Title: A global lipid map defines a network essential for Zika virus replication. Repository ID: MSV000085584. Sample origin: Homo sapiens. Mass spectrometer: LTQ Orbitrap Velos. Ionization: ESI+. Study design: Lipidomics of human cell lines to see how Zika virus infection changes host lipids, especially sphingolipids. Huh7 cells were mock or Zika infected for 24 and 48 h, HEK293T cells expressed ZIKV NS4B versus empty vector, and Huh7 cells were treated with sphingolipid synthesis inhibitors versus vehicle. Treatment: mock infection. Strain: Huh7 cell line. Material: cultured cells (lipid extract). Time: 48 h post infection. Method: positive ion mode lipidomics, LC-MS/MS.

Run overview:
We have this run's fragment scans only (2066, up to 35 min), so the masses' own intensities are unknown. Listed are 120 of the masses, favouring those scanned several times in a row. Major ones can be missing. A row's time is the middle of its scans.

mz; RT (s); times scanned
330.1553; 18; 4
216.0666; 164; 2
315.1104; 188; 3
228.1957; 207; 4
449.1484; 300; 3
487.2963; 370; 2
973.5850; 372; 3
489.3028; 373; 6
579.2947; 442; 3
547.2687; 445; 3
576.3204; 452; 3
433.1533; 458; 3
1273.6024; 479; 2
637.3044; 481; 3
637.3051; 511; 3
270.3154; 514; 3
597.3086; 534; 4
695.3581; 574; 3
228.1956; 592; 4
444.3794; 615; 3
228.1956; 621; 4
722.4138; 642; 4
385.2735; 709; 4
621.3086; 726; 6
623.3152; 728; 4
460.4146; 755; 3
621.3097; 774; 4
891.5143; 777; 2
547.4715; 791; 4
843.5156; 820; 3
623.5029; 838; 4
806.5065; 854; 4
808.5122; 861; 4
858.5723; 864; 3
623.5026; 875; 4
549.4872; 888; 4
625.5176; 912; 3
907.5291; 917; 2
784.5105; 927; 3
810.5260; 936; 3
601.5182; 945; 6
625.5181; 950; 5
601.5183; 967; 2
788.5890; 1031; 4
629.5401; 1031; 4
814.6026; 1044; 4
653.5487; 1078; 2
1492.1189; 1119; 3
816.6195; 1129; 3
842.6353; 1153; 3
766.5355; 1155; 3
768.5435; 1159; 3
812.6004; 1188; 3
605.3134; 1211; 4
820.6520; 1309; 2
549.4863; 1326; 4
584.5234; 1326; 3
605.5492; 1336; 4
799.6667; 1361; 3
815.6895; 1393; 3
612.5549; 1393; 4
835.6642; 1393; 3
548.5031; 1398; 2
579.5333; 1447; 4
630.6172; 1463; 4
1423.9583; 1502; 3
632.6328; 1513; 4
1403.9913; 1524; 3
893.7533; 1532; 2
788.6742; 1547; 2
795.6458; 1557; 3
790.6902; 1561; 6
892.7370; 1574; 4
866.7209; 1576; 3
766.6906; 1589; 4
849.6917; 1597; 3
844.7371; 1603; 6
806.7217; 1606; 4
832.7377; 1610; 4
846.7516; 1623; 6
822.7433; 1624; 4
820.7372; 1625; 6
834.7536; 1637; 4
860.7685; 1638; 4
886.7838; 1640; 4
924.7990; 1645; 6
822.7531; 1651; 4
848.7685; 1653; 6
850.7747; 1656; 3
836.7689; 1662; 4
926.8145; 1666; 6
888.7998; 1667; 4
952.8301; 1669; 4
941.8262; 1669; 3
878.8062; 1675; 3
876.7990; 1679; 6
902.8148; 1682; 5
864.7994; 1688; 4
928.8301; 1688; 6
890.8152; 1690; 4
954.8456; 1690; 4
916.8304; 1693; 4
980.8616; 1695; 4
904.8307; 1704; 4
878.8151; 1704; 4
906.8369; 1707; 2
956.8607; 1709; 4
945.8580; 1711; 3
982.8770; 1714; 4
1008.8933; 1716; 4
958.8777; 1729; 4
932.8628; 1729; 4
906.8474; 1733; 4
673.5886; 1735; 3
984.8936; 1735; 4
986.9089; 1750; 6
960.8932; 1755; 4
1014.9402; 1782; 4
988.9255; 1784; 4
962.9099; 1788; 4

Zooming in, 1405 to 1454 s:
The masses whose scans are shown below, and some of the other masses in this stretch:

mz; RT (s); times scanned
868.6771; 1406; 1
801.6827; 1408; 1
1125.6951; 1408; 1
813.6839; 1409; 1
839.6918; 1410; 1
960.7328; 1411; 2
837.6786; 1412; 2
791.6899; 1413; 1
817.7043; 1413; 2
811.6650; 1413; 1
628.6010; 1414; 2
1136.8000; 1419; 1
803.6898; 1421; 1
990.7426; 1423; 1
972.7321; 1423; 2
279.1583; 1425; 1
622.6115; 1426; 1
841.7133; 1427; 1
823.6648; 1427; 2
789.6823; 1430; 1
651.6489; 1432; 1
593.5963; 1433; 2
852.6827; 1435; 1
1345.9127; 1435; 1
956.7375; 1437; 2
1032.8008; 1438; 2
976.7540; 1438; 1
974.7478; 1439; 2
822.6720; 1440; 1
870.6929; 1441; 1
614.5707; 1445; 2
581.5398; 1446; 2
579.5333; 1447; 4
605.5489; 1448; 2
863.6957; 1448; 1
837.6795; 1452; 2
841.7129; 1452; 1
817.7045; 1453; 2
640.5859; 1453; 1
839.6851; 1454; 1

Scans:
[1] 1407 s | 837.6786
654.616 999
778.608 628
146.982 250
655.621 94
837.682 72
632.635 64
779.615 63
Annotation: Probably SM 42:1;O2, C47H95N2O6P, as [M+Na]+. Estimated probability 0.82.
Peaks:
  m/z 146.982 C2H5NaO4P+
  m/z 632.635 C42H82NO2+
  m/z 778.608 C44H86NNaO6P+ (C3H9N lost)
  m/z 837.682 C47H95N2NaO6P+ precursor

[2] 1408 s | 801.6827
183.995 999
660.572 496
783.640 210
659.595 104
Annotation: Ion formula probably C46H94N2O6P+.

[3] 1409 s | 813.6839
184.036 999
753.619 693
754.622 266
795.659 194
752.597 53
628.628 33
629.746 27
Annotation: Ion formula probably C47H94N2O6P+. This scan alone may not settle the call. Estimated probability 0.69.
Peaks:
  m/z 184.036 C4H11NO5P+

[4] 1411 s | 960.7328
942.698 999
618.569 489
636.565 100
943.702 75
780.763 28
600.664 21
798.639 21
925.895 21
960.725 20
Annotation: Ion formula C53H102NO13+; adduct and structure open. Estimated probability 0.98. Likely class: Sphingolipids. This scan alone may not settle the call.
Peaks:
  m/z 942.698 C53H98O13+•
  m/z 960.725 C53H102NO13+ precursor

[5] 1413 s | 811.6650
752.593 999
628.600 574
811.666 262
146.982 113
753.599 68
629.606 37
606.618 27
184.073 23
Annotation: Probably SM 40:0;O2, C45H93N2O6P, as [M+Na]+. Estimated probability 0.76.
Peaks:
  m/z 146.982 C2H5NaO4P+
  m/z 752.593 C42H84NNaO6P+ (C3H9N lost)
  m/z 811.666 C45H93N2NaO6P+ precursor

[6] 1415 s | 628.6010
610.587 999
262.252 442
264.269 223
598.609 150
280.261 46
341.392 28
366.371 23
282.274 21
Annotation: Ion formula probably C42H78NO2+. This scan alone may not settle the call.

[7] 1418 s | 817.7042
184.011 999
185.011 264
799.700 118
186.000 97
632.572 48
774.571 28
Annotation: Ion formula probably C47H96N2O6P+. The selected precursor is its M+2 isotope peak.

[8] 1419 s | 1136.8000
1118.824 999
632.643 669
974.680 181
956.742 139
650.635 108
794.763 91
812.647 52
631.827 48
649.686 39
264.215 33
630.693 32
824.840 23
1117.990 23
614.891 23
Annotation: Ion formula probably C60H114NO18+.

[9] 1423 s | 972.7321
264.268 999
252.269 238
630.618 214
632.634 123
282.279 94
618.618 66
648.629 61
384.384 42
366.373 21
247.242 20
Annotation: Likely formula C54H101NO13 ([M+H]+, ion C54H102NO13+). Estimated probability 0.99. Likely class: Sphingolipids.
Peaks:
  m/z 252.269 C17H34N+
  m/z 264.268 C18H34N+
  m/z 282.279 C18H36NO+
  m/z 384.384 C24H50NO2+
  m/z 618.618 C41H80NO2+
  m/z 630.618 C42H80NO2+
  m/z 632.634 C42H82NO2+
  m/z 648.629 C42H82NO3+

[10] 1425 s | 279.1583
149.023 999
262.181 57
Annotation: Likely formula C16H22O4 ([M+H]+, ion C16H23O4+). Estimated probability 0.77. Likely class: Benzene and substituted derivatives.
Peaks:
  m/z 149.023 C8H5O3+
Chance of each structure for C16H22O4 [M+H]+:
  Dibutyl phthalate, CCCCOC(=O)c1ccccc1C(=O)OCCCC (0.27)
  Diisobutyl phthalate, CC(C)COC(=O)c1ccccc1C(=O)OCC(C)C (0.08)
  Octyl hydrogen phthalate, CCCCCCCCOC(=O)c1ccccc1C(=O)O (0.07)
  none of these (0.58)

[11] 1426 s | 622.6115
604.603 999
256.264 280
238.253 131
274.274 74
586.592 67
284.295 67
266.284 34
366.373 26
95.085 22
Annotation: Likely formula C40H79NO3 ([M+H]+, ion C40H80NO3+). Estimated probability 0.99. Likely class: Sphingolipids.
Peaks:
  m/z 238.253 C16H32N+
  m/z 256.264 C16H34NO+
  m/z 274.274 C16H36NO2+
  m/z 284.295 C18H38NO+
  m/z 586.592 C40H76NO+ (2 H2O lost)
  m/z 604.603 C40H78NO2+ (H2O lost)

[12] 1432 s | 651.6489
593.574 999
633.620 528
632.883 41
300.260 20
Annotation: Likely inorganic or metal-containing ion. Estimated probability 0.65.

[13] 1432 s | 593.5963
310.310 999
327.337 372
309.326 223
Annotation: [M+H]+ of C38H76N2O2; probably CCCCCCCCCCCCCCCCCC(=O)NCCNC(=O)CCCCCCCCCCCCCCCCC or a near isomer. Estimated probability 0.75. Likely class: Fatty Acyls.
Peaks:
  m/z 309.326 C20H41N2+
  m/z 310.310 C20H40NO+
  m/z 327.337 C20H43N2O+

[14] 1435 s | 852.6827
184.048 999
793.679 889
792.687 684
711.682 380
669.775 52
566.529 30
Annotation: Ion formula probably C50H95NO7P+. This scan alone may not settle the call.

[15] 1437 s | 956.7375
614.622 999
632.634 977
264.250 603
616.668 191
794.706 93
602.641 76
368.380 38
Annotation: Probably Hex2Cer 42:1;O2, C54H103NO13, as [M+H-H2O]+. Estimated probability 0.81.
Peaks:
  m/z 614.622 C42H80NO+
  m/z 632.634 C42H82NO2+

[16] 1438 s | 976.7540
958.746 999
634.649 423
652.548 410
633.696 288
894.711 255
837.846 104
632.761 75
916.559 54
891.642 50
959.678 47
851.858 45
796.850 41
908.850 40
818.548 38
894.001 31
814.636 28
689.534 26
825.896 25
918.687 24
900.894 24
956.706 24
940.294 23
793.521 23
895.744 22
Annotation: Ion formula probably C54H104NO13+. The selected precursor is its M+2 isotope peak.

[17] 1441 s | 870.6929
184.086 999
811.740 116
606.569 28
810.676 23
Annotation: Ion formula probably C50H97NO8P+. Estimated probability 0.83. Likely class: Glycerophospholipids. This scan alone may not settle the call.

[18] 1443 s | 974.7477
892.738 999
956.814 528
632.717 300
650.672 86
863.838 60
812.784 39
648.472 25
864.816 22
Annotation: Ion formula probably C54H104NO13+. This scan alone may not settle the call.

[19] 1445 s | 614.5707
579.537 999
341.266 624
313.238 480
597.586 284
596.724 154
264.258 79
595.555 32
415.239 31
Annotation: Ion formula probably C37H76NO5+.

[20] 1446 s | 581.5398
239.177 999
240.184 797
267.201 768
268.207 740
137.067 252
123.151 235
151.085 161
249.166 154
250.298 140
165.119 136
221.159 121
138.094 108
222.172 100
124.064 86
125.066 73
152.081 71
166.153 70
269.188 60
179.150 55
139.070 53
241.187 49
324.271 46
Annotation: Ion formula probably C37H71O4+. The selected precursor is its M+2 isotope peak.

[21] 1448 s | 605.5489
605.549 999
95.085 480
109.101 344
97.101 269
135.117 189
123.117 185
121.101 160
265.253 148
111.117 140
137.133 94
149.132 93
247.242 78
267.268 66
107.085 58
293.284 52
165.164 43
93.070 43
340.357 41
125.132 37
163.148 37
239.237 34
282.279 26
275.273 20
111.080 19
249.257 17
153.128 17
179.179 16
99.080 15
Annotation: Likely formula C39H74O5 ([M+H-H2O]+, ion C39H73O4+). Estimated probability 0.95. Likely class: Glycerolipids.
Peaks:
  m/z 93.070 C7H9+
  m/z 95.085 C7H11+
  m/z 97.101 C7H13+
  m/z 107.085 C8H11+
  m/z 109.101 C8H13+
  m/z 111.117 C8H15+
  m/z 121.101 C9H13+
  m/z 123.117 C9H15+
  m/z 125.132 C9H17+
  m/z 135.117 C10H15+
  m/z 137.133 C10H17+
  m/z 149.132 C11H17+
  m/z 163.148 C12H19+
  m/z 165.164 C12H21+
  m/z 239.237 C16H31O+
  m/z 247.242 C18H31+
  m/z 265.253 C18H33O+
  m/z 267.268 C18H35O+
  m/z 275.273 C20H35+
  m/z 293.284 C20H37O+
  m/z 605.549 C39H73O4+ precursor

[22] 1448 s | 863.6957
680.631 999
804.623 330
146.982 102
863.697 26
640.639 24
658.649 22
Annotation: Likely formula C49H97N2O6P ([M+Na]+, ion C49H97N2NaO6P+). Estimated probability 0.98. Likely class: Sphingolipids.
Peaks:
  m/z 146.982 C2H5NaO4P+
  m/z 804.623 C46H88NNaO6P+ (C3H9N lost)
  m/z 863.697 C49H97N2NaO6P+ precursor

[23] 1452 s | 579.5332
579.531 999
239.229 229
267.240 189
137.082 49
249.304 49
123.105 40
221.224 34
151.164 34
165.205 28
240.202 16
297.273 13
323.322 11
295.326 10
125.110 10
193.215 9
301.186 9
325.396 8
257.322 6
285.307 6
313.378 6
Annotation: Ion formula C37H71O4+; adduct and structure open. This scan alone may not settle the call.

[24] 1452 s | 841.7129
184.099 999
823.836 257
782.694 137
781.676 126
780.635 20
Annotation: Elutes with scan 22, and together they fit one molecule, C49H97N2O6P, as [M+Na]+ there and [M+H]+ here. Probably SM 44:2;O2, C49H97N2O6P, as [M+H]+. This scan alone may not settle the call. Estimated probability 0.76.
Peaks:
  m/z 184.099 C12H12N2+•

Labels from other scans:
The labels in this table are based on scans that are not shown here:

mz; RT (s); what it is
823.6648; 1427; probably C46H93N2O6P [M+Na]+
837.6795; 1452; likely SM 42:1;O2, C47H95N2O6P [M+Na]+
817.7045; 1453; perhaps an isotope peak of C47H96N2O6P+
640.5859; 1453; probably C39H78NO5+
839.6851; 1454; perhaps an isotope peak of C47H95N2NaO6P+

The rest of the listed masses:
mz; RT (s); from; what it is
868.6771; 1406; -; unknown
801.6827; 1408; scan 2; tentatively C46H94N2O6P+
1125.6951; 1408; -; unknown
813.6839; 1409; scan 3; tentatively C47H94N2O6P+
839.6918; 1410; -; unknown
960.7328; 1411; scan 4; probably C53H102NO13+
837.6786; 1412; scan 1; likely SM 42:1;O2, C47H95N2O6P [M+Na]+
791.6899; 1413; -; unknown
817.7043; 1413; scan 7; perhaps an isotope peak of C47H96N2O6P+
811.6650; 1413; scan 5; likely SM 40:0;O2, C45H93N2O6P [M+Na]+
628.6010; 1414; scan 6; tentatively C42H78NO2+
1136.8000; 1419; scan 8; tentatively C60H114NO18+
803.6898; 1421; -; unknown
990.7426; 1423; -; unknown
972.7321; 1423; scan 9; probably C54H101NO13 [M+H]+
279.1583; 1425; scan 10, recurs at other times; probably C16H22O4 [M+H]+ (perhaps background, or a peak's tail)
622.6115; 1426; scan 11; probably C40H79NO3 [M+H]+
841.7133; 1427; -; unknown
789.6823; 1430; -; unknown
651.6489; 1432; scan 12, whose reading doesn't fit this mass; unknown
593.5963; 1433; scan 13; likely CCCCCCCCCCCCCCCCCC(=O)NCCNC(=O)CCCCCCCCCCCCCCCCC or an isomer, C38H76N2O2 [M+H]+, usually a lab contaminant
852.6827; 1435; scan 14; tentatively C50H95NO7P+
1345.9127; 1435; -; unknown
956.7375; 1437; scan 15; likely Hex2Cer 42:1;O2, C54H103NO13 [M+H-H2O]+
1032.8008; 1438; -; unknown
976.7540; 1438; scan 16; perhaps an isotope peak of C54H104NO13+
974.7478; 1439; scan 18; tentatively C54H104NO13+
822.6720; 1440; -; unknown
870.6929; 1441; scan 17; tentatively C50H97NO8P+
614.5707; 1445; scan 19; tentatively C37H76NO5+
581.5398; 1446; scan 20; perhaps an isotope peak of C37H71O4+
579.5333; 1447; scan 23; probably C37H71O4+
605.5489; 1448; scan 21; probably C39H74O5 [M+H-H2O]+
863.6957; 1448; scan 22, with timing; probably [M+Na]+ of the molecule that gives 841.7129 (likely SM 44:2;O2)
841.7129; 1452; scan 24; likely SM 44:2;O2, C49H97N2O6P [M+H]+

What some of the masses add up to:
- At 1452 s, 2 masses probably come from one molecule, likely SM 44:2;O2 (C49H97N2O6P): 841.7129 [M+H]+ and 863.6957 [M+Na]+.